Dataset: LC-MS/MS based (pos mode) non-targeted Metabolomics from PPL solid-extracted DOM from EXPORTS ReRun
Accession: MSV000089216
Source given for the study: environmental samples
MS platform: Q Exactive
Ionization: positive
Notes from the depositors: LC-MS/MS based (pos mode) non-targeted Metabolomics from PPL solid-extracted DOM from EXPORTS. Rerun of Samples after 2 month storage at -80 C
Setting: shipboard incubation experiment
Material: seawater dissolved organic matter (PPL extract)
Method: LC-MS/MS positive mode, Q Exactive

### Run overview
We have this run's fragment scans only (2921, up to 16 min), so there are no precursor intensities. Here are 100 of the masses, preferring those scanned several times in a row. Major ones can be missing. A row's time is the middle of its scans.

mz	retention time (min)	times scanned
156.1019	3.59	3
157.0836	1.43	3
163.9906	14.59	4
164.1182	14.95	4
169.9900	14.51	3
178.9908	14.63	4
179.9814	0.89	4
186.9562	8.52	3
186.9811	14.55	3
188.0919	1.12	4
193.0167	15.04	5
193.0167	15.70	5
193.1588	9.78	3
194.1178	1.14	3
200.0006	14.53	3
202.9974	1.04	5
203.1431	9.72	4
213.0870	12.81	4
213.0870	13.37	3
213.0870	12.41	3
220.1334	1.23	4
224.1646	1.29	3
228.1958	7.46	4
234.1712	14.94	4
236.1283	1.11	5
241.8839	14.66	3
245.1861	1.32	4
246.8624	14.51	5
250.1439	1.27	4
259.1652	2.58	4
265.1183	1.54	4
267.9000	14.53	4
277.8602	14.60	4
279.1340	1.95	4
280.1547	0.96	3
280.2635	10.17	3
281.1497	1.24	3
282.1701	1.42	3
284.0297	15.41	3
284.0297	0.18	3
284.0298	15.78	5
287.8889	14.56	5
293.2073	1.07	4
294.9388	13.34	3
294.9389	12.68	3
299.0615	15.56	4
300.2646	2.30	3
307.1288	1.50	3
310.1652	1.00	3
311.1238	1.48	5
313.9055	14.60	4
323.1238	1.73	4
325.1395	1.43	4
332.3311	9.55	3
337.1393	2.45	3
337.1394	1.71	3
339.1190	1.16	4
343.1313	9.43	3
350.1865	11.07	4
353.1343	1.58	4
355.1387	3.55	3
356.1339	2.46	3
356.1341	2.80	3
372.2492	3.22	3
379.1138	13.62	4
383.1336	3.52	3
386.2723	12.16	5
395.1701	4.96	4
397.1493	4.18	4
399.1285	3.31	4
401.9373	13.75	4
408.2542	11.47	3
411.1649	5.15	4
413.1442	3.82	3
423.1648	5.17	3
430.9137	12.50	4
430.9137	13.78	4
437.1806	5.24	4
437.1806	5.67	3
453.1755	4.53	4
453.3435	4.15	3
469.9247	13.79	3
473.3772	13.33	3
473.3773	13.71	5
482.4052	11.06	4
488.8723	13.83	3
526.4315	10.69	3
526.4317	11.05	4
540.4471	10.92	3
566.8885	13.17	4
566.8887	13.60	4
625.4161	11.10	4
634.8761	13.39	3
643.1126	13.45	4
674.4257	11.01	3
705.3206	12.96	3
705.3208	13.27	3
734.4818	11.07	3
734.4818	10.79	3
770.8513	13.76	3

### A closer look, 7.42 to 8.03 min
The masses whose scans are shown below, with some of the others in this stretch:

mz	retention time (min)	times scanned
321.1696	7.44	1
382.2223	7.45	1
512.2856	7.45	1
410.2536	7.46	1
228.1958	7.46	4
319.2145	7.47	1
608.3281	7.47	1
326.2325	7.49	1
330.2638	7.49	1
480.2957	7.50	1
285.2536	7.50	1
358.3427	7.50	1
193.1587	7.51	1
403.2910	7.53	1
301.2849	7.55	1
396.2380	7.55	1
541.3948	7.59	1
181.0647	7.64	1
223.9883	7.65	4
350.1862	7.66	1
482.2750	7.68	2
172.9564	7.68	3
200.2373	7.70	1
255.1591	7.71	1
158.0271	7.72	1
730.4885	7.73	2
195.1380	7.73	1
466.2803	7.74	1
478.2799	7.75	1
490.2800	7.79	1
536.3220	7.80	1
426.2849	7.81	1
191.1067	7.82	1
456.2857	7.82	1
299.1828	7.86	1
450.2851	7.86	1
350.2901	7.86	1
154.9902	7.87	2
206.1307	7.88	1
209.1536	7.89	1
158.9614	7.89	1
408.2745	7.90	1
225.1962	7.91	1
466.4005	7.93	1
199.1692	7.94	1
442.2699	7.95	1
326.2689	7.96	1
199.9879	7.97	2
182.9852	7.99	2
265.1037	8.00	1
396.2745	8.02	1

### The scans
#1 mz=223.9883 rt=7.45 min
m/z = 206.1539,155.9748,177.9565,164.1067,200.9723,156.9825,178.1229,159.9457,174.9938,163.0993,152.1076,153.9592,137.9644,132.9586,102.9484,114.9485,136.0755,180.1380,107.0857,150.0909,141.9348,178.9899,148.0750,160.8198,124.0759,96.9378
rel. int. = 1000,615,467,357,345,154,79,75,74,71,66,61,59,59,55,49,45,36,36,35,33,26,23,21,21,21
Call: Likely inorganic or metal-containing ion. Confidence 0.80.

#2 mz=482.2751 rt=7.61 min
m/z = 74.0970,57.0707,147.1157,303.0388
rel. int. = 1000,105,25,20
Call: Candidate ion formulas, none certain: C25H40NO8+ 0.36. By mass alone: 74.0970 C4H12N+.

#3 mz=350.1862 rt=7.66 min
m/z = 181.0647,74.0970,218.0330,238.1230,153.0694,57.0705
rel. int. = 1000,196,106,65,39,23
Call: Best ion formula, uncertain: C21H24N3O2+. Confidence 0.68.
Fragment ions:
74.0970 C4H12N+
181.0647 C13H9O+ (loss of C8H15N3O)
238.1230 C16H16NO+ (loss of C5H8N2O)

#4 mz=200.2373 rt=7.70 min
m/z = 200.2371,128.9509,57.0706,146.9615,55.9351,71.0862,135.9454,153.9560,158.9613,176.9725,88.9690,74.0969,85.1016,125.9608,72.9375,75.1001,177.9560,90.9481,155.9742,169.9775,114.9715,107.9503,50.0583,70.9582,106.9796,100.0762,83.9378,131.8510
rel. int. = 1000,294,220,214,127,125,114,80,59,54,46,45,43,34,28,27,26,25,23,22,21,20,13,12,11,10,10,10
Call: Composition C13H30N+; not identified further.

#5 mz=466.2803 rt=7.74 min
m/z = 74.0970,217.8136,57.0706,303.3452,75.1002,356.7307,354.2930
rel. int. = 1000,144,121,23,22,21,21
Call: Best ion formula, uncertain: C25H40NO7+. Another ion of the same compound would help confirm this. Confidence 0.68.
Fragment ions:
57.0706 C4H9+
74.0970 C4H12N+

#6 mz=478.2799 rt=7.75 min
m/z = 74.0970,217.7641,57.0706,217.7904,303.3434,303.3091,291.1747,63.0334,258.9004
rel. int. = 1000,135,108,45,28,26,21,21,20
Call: Candidate ion formulas, none certain: C26H40NO7+ 0.14. By mass alone: 74.0970 C4H12N+.

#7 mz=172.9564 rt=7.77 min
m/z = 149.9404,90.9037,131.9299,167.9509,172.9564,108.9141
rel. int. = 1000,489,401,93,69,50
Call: Likely inorganic or metal-containing ion. Confidence 0.80.

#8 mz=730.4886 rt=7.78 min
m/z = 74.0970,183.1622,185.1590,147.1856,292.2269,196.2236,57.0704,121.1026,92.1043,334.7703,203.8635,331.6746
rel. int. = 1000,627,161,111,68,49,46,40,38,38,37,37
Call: Candidate ion formulas, none certain: C42H68NO9+ 0.42. By mass alone: 74.0970 C4H12N+.

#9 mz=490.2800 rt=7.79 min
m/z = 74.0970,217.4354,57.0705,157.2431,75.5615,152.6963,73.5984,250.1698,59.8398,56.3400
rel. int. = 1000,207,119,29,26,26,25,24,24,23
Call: Best ion formula, uncertain: C27H40NO7+. Another ion of the same compound would help confirm this. Confidence 0.71.
Fragment ions:
57.0705 C4H9+
74.0970 C4H12N+

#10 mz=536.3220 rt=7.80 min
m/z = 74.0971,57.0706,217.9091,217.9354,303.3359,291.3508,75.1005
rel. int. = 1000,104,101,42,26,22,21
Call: Candidate ion formulas, none certain: C29H46NO8+ 0.29. By mass alone: 74.0971 C4H12N+.

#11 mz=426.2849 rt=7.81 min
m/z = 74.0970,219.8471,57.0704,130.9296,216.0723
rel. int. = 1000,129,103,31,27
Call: Best ion formula, uncertain: C23H40NO6+. Confidence 0.82.
Fragment ions:
57.0704 C4H9+
74.0970 C4H12N+

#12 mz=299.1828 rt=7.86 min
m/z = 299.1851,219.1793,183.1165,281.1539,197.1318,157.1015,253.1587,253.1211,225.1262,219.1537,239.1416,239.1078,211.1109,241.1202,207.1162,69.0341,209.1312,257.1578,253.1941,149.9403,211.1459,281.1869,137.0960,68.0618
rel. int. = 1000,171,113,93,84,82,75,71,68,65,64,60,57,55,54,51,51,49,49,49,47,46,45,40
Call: By mass alone: 157.1015 C12H13+, 69.0341 C4H5O+.

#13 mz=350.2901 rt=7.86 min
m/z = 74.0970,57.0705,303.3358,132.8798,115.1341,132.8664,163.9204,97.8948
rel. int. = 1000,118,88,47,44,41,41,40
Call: Best ion formula, uncertain: C18H40NO5+. Confidence 0.66.
Fragment ions:
57.0705 C4H9+
74.0970 C4H12N+

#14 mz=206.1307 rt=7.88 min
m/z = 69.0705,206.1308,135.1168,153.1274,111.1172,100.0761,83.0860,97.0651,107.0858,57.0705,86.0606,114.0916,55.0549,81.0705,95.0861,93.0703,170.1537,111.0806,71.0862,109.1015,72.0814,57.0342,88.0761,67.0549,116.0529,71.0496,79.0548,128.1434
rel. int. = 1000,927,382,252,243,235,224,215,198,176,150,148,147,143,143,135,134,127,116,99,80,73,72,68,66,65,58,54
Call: Neutral losses: HCl to 170.1537. By mass alone: 153.1274 C10H17O+, 135.1168 C10H15+, 128.1434 C8H18N+, 114.0916 C6H12NO+, 111.1172 C8H15+, 111.0806 C7H11O+, 109.1015 C8H13+, 107.0858 C8H11+, 100.0761 C5H10NO+, 97.0651 C6H9O+, 95.0861 C7H11+, 93.0703 C7H9+, 88.0761 C4H10NO+, 86.0606 C4H8NO+, 83.0860 C6H11+, 81.0705 C6H9+, 79.0548 C6H7+, 72.0814 C4H10N+, 71.0862 C5H11+, 71.0496 C4H7O+, 69.0705 C5H9+, 67.0549 C5H7+.

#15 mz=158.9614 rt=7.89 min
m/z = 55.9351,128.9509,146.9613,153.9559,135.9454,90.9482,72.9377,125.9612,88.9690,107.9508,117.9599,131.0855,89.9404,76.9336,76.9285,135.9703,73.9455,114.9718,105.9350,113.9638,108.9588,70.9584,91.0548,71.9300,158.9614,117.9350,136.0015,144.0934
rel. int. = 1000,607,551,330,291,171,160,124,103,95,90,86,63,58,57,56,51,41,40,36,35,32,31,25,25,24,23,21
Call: Likely salt cluster ion. Confidence 0.80.

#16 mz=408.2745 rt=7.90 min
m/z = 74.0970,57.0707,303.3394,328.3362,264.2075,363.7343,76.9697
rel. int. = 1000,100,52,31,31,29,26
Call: Best ion formula, uncertain: C23H38NO5+. A better scan would help confirm this. Confidence 0.83.
Fragment ions:
57.0707 C4H9+
74.0970 C4H12N+
Structure candidates for C23H34O5 [M+NH4]+, most likely first:
Mevastatin, CCC(C)C(=O)OC1CCC=C2C=CC(C)C(CCC3CC(O)CC(=O)O3)C21 0.13
something else 0.87

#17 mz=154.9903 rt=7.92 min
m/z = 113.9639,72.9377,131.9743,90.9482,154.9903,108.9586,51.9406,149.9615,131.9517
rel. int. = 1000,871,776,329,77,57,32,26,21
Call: Likely inorganic or metal-containing ion. Confidence 0.80.

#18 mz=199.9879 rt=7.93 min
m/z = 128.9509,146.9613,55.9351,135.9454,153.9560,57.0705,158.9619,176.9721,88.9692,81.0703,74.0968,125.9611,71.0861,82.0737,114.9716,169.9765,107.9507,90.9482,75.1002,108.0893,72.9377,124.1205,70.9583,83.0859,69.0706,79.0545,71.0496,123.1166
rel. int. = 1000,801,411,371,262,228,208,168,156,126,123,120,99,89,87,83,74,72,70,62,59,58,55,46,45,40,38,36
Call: Likely inorganic or metal-containing ion. Confidence 0.80.

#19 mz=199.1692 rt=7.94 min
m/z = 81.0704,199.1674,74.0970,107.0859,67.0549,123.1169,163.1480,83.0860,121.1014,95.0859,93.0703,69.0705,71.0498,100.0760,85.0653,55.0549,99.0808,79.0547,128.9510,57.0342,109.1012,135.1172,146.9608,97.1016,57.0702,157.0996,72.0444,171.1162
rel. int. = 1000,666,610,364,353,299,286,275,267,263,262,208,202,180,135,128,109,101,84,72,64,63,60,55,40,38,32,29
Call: Neutral losses: 2 H2O to 163.1480. By mass alone: 123.1169 C9H15+, 109.1012 C8H13+, 99.0808 C6H11O+, 97.1016 C7H13+, 95.0859 C7H11+, 85.0653 C5H9O+, 83.0860 C6H11+, 81.0704 C6H9+, 71.0498 C4H7O+, 69.0705 C5H9+, 67.0549 C5H7+.

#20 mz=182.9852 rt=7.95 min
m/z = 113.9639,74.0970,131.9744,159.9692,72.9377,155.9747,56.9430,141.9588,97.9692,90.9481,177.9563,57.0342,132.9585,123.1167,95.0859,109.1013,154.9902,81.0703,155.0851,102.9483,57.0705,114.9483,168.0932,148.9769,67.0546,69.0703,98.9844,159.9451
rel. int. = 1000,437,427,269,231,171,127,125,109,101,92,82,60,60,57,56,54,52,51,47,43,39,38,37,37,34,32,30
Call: Likely inorganic or metal-containing ion. Confidence 0.80.

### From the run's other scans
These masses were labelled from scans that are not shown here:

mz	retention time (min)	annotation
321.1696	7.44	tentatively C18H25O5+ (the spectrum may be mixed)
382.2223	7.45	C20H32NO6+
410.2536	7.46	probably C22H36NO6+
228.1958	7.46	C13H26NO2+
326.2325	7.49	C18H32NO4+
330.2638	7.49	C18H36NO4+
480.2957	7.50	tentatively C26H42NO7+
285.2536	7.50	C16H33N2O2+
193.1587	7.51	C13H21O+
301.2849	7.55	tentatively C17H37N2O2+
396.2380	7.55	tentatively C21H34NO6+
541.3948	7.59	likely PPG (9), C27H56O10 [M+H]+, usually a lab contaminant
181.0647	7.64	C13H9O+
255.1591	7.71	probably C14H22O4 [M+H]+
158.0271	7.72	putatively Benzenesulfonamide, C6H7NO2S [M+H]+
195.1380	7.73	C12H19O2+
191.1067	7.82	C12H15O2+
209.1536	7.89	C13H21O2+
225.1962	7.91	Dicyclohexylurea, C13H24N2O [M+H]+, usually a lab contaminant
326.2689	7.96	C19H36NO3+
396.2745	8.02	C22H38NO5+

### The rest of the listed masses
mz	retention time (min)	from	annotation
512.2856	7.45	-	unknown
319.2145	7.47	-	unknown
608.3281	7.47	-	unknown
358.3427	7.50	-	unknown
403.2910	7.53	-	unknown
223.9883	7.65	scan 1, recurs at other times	probably an inorganic or metal-containing ion (perhaps background, or a peak's tail)
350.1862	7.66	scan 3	tentatively C21H24N3O2+
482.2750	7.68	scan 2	unknown
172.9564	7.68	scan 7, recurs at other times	probably an inorganic or metal-containing ion (perhaps background, or a peak's tail)
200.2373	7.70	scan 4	probably C13H30N+
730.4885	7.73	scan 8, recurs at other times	unknown (perhaps background, or a peak's tail)
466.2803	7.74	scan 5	tentatively C25H40NO7+
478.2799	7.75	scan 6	unknown
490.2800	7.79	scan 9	tentatively C27H40NO7+
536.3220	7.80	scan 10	unknown
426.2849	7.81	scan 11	tentatively C23H40NO6+
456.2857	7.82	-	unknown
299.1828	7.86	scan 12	unknown
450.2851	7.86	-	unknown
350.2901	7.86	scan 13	tentatively C18H40NO5+
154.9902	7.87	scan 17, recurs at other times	probably an inorganic or metal-containing ion (perhaps background, or a peak's tail)
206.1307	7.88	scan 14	unknown
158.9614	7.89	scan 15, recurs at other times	probably a salt cluster ion (perhaps background, or a peak's tail)
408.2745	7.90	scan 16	tentatively C23H38NO5+
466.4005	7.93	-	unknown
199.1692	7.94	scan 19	unknown
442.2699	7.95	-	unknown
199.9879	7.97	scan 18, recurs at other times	probably an inorganic or metal-containing ion (perhaps background, or a peak's tail)
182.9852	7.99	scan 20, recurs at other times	probably an inorganic or metal-containing ion (perhaps background, or a peak's tail)
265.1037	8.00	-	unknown